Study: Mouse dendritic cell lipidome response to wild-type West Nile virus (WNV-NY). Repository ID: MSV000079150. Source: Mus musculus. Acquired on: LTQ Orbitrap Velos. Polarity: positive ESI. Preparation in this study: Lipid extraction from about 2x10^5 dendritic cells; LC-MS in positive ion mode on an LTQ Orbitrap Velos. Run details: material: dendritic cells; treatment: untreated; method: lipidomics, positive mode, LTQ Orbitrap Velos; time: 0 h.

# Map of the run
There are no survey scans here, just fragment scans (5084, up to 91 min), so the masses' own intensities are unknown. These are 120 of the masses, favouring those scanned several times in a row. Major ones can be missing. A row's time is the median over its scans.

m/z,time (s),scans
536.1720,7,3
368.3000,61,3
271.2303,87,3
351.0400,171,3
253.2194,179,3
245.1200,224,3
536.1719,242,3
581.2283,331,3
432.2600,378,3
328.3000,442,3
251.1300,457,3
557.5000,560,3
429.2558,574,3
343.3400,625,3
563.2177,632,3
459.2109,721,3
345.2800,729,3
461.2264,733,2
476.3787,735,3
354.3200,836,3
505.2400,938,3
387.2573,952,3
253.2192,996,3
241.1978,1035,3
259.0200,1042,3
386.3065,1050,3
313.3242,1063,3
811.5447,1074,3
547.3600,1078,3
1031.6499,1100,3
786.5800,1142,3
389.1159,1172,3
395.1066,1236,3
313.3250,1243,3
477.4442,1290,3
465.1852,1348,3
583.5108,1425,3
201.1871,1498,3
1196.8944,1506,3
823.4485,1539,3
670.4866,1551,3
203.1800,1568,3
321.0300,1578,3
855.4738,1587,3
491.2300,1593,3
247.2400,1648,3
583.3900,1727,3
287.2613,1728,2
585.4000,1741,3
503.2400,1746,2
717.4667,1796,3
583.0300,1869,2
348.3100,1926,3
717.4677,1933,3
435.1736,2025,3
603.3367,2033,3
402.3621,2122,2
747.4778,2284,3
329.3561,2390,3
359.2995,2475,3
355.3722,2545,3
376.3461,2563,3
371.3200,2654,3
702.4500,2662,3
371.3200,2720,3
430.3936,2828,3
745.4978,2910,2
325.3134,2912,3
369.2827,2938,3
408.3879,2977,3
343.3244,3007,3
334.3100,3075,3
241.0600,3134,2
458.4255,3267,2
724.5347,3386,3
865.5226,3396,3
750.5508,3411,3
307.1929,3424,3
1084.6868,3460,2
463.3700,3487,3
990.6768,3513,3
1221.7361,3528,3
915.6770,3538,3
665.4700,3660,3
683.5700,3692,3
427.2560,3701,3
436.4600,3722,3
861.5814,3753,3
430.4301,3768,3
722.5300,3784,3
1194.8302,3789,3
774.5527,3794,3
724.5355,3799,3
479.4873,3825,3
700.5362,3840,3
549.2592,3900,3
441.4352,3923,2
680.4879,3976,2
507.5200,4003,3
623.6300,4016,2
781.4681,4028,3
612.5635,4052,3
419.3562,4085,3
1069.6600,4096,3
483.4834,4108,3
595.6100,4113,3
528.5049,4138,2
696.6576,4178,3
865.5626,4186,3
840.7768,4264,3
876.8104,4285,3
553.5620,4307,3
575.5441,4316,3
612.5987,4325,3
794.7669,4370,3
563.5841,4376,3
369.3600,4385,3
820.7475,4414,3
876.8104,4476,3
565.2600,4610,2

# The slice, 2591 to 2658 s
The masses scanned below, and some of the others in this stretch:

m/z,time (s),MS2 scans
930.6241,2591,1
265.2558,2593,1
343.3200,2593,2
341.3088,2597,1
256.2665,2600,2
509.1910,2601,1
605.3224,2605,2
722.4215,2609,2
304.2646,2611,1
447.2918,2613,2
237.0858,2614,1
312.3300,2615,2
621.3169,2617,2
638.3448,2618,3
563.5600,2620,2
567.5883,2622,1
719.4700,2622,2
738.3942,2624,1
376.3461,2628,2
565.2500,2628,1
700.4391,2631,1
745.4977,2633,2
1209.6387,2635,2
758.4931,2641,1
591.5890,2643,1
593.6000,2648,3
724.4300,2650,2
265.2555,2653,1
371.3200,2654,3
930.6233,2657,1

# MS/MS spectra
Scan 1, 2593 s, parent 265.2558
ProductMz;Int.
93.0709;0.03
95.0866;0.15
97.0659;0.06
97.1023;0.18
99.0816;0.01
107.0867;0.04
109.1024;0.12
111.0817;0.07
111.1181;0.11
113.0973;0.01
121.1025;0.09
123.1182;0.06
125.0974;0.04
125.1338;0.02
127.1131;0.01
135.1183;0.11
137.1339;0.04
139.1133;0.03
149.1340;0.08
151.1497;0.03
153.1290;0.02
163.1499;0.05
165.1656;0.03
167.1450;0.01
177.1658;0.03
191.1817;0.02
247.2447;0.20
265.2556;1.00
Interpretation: Composition C18H33O+; not identified further. Estimated probability 1.00. Likely class: Fatty Acyls.
Fragment ions:
265.2556 precursor
247.2447 C18H31+
191.1817 C14H23+
177.1658 C13H21+
167.1450 C11H19O+
165.1656 C12H21+
163.1499 C12H19+
153.1290 C10H17O+
151.1497 C11H19+
149.1340 C11H17+
139.1133 C9H15O+
137.1339 C10H17+
135.1183 C10H15+
127.1131 C8H15O+
125.1338 C9H17+
125.0974 C8H13O+
123.1182 C9H15+
121.1025 C9H13+
113.0973 C7H13O+
111.1181 C8H15+
111.0817 C7H11O+
109.1024 C8H13+
107.0867 C8H11+
99.0816 C6H11O+
97.1023 C7H13+
97.0659 C6H9O+
95.0866 C7H11+
93.0709 C7H9+

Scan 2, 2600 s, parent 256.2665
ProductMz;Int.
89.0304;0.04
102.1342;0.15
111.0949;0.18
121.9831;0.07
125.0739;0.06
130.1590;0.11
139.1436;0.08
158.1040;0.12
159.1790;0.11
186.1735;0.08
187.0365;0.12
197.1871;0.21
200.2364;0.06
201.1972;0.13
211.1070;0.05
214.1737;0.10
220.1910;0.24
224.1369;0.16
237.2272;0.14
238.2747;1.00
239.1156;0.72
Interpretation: Not annotated.

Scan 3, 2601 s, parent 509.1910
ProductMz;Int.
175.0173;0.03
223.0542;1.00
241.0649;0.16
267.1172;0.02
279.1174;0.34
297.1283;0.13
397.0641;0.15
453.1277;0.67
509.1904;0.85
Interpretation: Reads as metal adduct ion. Estimated probability 0.66.

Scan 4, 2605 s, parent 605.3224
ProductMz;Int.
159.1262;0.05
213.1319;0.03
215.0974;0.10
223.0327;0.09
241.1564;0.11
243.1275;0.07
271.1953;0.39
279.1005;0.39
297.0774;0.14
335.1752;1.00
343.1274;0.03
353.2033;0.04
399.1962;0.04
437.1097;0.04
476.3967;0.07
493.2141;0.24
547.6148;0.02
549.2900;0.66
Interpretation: [M+H]+ of C33H50O6P2, probably Bis (2,4-di-tert-butylphenyl) pentaerythritol diphosphite, CC(C)(C)c1ccc(OP2OCC3(CO2)COP(Oc2ccc(C(C)(C)C)cc2C(C)(C)C)OC3)c(C(C)(C)C)c1. This scan alone may not settle the call. Estimated probability 0.73.
Fragment ions:
549.2900 C30H47O5P2+
215.0974 C7H21O3P2+
Candidates for C33H50O6P2 [M+H]+, with the chance of each:
Bis (2,4-di-tert-butylphenyl) pentaerythritol diphosphite, CC(C)(C)c1ccc(OP2OCC3(CO2)COP(Oc2ccc(C(C)(C)C)cc2C(C)(C)C)OC3)c(C(C)(C)C)c1, p=0.73
other, p=0.27

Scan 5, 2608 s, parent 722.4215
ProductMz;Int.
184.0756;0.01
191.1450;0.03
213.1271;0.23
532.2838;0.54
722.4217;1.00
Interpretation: Ion C42H57N3NaO6+, likely [M+Na]+ of C42H57N3O6; structure open. Estimated probability 0.89. Likely class: Benzene and substituted derivatives.
Fragment ions:
722.4217 precursor
191.1450 C13H19O+

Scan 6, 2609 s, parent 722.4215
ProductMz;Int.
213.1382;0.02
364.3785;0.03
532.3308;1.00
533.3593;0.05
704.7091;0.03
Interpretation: [M+Na]+ of C42H57N3O6; best candidate, uncertain: Antioxidant TH-1790, Cc1cc(C(C)(C)C)c(O)c(C)c1Cn1c(=O)n(Cc2c(C)cc(C(C)(C)C)c(O)c2C)c(=O)n(Cc2c(C)cc(C(C)(C)C)c(O)c2C)c1=O. Estimated probability 0.53. Likely class: Benzene and substituted derivatives. This scan alone may not settle the call.
Candidates for C42H57N3O6 [M+Na]+, with the chance of each:
Antioxidant TH-1790, Cc1cc(C(C)(C)C)c(O)c(C)c1Cn1c(=O)n(Cc2c(C)cc(C(C)(C)C)c(O)c2C)c(=O)n(Cc2c(C)cc(C(C)(C)C)c(O)c2C)c1=O, p=0.53
CCc1cc(Cn2c(=O)n(Cc3cc(CC)c(O)c(C(C)(C)C)c3)c(=O)n(Cc3cc(CC)c(O)c(C(C)(C)C)c3)c2=O)cc(C(C)(C)C)c1O, p=0.03
CC(C)c1cc(Cn2c(=O)n(Cc3cc(C(C)C)c(O)c(C(C)C)c3)c(=O)n(Cc3cc(C(C)C)c(O)c(C(C)C)c3)c2=O)cc(C(C)C)c1O, p=0.03
other, p=0.41

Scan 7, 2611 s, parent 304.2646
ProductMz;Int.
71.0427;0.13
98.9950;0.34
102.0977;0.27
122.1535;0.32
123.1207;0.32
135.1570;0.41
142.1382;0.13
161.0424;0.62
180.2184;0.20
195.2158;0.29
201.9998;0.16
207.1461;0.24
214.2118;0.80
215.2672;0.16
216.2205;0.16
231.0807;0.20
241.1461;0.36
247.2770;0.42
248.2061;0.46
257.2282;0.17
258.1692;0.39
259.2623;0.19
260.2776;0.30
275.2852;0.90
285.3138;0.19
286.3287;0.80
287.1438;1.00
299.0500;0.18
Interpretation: Composition C18H35NNaO+; not identified further. Another ion of the same compound would help confirm this.

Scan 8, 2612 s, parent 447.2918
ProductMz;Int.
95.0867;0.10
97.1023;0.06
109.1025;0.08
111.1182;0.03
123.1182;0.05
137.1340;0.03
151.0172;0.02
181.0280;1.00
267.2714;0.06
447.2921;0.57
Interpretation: Ion C23H44O6P+, likely [M+H]+ of C23H43O6P; structure open. Estimated probability 0.71.
Fragment ions:
447.2921 precursor
267.2714 C18H35O+
181.0280 C5H10O5P+
123.1182 C9H15+
109.1025 C8H13+
97.1023 C7H13+
95.0867 C7H11+
Candidates for C23H43O6P [M+H]+, with the chance of each:
CCCCCCCCCCCCCCCCCC(=O)OCC12COP(=O)(OC1)OC2 (in silico), p=0.17
other, p=0.83

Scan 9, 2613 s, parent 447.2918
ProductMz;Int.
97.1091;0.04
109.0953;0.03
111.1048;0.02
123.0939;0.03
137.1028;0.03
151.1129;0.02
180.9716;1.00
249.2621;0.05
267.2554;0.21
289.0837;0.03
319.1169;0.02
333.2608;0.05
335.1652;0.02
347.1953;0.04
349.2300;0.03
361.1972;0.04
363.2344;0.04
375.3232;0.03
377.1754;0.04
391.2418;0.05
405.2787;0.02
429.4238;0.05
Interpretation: Best ion formula, uncertain: C23H44O6P+. This scan alone may not settle the call. Some main peaks are unassigned, so the spectrum may be mixed.

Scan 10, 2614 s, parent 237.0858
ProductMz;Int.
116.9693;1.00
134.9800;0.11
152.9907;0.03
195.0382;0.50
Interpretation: Likely calcium adduct ion: CaC8H21O3S+. Estimated probability 0.93.

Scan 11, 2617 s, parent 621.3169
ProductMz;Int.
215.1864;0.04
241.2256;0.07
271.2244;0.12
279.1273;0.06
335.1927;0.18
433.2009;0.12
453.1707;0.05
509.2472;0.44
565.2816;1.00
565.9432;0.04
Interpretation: Composition C33H51O7P2+; not identified further. This scan alone may not settle the call.

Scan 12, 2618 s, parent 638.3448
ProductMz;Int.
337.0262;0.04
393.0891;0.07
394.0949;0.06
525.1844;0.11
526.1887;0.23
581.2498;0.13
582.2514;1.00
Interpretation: Best ion formula, uncertain: C33H54NO7P2+. Another ion of the same compound would help confirm this. Some main peaks are unassigned, so the spectrum may be mixed.

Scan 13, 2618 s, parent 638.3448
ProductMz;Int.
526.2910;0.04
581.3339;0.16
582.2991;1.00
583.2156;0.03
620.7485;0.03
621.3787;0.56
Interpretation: Best ion formula, uncertain: C33H54NO7P2+. Another ion of the same compound would help confirm this. Some main peaks are unassigned, so the spectrum may be mixed.

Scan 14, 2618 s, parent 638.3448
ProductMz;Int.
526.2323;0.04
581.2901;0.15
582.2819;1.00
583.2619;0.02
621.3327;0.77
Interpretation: Best ion formula, uncertain: C33H54NO7P2+. Another ion of the same compound would help confirm this. Estimated probability 0.71.
Fragment ions:
582.2819 C29H46NO7P2+
581.2901 C30H47O7P2+

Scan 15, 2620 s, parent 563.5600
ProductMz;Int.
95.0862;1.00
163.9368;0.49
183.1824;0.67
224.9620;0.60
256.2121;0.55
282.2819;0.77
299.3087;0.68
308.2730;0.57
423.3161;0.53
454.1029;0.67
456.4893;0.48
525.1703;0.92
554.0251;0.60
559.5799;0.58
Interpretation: Best ion formula, uncertain: C36H71N2O2+. Another ion of the same compound would help confirm this.

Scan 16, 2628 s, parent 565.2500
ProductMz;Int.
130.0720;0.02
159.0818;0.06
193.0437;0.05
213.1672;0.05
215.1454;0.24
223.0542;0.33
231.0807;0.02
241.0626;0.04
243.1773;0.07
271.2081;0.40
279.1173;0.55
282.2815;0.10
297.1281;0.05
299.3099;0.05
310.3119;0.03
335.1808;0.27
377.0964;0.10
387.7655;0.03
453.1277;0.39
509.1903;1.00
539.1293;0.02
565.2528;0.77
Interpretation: Best ion formula, uncertain: C29H43O7P2+. Estimated probability 0.58.
Fragment ions:
565.2528 precursor
509.1903 C25H35O7P2+
453.1277 C21H27O7P2+
377.0964 C15H23O7P2+
271.2081 C19H27O+
243.1773 C17H23O+
215.1454 C15H19O+
213.1672 C16H21+
159.0818 C11H11O+

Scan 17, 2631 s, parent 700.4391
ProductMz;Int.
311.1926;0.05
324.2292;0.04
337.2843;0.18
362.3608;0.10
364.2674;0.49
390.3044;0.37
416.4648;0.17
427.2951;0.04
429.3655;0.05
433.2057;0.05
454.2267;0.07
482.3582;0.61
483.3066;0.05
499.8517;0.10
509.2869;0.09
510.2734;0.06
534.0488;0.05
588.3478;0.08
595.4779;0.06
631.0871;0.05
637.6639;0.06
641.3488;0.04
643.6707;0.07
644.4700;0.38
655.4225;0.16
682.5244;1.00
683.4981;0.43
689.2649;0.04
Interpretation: Best ion formula, uncertain: C42H58N3O6+. Another ion of the same compound would help confirm this.

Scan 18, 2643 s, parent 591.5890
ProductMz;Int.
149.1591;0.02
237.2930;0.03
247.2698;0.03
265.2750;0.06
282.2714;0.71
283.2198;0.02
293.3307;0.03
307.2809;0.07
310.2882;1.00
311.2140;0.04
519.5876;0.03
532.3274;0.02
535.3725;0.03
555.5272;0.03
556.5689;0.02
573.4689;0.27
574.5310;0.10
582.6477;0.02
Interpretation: Best ion formula, uncertain: C38H75N2O2+. This scan alone may not settle the call. Estimated probability 0.71.
Fragment ions:
307.2809 C19H35N2O+
Candidates for C38H74N2O2 [M+H]+, with the chance of each:
N-[2-[[(Z)-octadec-9-enoyl]amino]ethyl]octadecanamide, CCCCCCCCC=CCCCCCCCC(=O)NCCNC(=O)CCCCCCCCCCCCCCCCC, p=0.24
other, p=0.76

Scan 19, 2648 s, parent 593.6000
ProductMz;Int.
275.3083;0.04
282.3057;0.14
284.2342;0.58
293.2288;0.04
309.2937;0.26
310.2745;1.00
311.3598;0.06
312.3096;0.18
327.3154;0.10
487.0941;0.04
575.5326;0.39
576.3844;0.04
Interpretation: Tentatively CCCCCCCCCCCCCCCCCC(=O)NCCNC(=O)CCCCCCCCCCCCCCCCC or a related isomer (C38H76N2O2, [M+H]+). Estimated probability 0.56. Likely class: Fatty Acyls. This scan alone may not settle the call.
Fragment ions:
310.2745 C19H36NO2+
309.2937 C19H37N2O+

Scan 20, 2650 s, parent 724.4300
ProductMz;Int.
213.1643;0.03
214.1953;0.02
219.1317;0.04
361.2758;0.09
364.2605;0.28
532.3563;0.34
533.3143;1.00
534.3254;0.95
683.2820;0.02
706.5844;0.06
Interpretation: Best ion formula, uncertain: C42H57N3NaO6+. The selected precursor is its M+2 isotope peak. Estimated probability 0.56.

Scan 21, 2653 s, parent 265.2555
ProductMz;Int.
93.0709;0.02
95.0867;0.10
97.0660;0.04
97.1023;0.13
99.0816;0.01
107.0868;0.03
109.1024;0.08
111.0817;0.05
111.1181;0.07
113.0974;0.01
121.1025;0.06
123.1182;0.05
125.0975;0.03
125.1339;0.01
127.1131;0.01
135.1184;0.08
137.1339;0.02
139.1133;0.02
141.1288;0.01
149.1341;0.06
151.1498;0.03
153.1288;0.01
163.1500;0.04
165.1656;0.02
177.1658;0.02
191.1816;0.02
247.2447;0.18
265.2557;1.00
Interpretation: Composition C18H33O+; not identified further. Estimated probability 1.00. Likely class: Fatty Acyls.
Fragment ions:
265.2557 precursor
247.2447 C18H31+
191.1816 C14H23+
177.1658 C13H21+
165.1656 C12H21+
163.1500 C12H19+
153.1288 C10H17O+
151.1498 C11H19+
149.1341 C11H17+
141.1288 C9H17O+
139.1133 C9H15O+
137.1339 C10H17+
135.1184 C10H15+
127.1131 C8H15O+
125.1339 C9H17+
125.0975 C8H13O+
123.1182 C9H15+
121.1025 C9H13+
113.0974 C7H13O+
111.1181 C8H15+
111.0817 C7H11O+
109.1024 C8H13+
107.0868 C8H11+
99.0816 C6H11O+
97.1023 C7H13+
97.0660 C6H9O+
95.0867 C7H11+
93.0709 C7H9+

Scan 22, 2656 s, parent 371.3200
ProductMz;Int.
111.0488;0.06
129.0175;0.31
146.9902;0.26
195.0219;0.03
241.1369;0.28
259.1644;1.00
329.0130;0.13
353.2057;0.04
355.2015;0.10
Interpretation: Best ion formula, uncertain: C22H43O4+. This scan alone may not settle the call. Some main peaks are unassigned, so the spectrum may be mixed.

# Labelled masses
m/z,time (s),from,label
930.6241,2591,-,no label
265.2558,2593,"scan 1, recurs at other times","C18H33O+ (perhaps background, or a peak's tail)"
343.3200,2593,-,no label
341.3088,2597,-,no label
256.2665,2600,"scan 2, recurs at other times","no label (perhaps background, or a peak's tail)"
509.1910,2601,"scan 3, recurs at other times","probably a metal adduct ion (perhaps background, or a peak's tail)"
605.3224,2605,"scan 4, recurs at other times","likely Bis (2,4-di-tert-butylphenyl) pentaerythritol diphosphite, C33H50O6P2 [M+H]+, usually a lab contaminant (perhaps background, or a peak's tail)"
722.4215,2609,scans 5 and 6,"tentatively Antioxidant TH-1790, C42H57N3O6 [M+Na]+, usually a lab contaminant"
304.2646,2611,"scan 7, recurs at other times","probably C18H35NNaO+ (perhaps background, or a peak's tail)"
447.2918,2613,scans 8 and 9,probably C23H43O6P [M+H]+
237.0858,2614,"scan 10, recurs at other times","probably a calcium adduct ion (perhaps background, or a peak's tail)"
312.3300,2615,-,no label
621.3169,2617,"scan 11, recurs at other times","probably C33H51O7P2+ (perhaps background, or a peak's tail)"
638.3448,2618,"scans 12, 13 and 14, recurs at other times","tentatively C33H54NO7P2+ (the spectrum may be mixed) (perhaps background, or a peak's tail)"
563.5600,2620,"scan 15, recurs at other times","tentatively C36H71N2O2+ (perhaps background, or a peak's tail)"
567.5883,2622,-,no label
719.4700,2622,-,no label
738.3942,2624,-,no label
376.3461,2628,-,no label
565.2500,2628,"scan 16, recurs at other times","tentatively C29H43O7P2+ (perhaps background, or a peak's tail)"
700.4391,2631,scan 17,tentatively C42H58N3O6+
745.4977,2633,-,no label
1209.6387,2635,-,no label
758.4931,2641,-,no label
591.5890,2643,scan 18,tentatively C38H75N2O2+
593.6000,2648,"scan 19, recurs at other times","tentatively CCCCCCCCCCCCCCCCCC(=O)NCCNC(=O)CCCCCCCCCCCCCCCCC or an isomer, C38H76N2O2 [M+H]+, usually a lab contaminant (perhaps background, or a peak's tail)"
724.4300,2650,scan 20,perhaps an isotope peak of C42H57N3NaO6+
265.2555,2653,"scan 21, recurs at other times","C18H33O+ (perhaps background, or a peak's tail)"
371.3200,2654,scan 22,tentatively C22H43O4+ (the spectrum may be mixed)
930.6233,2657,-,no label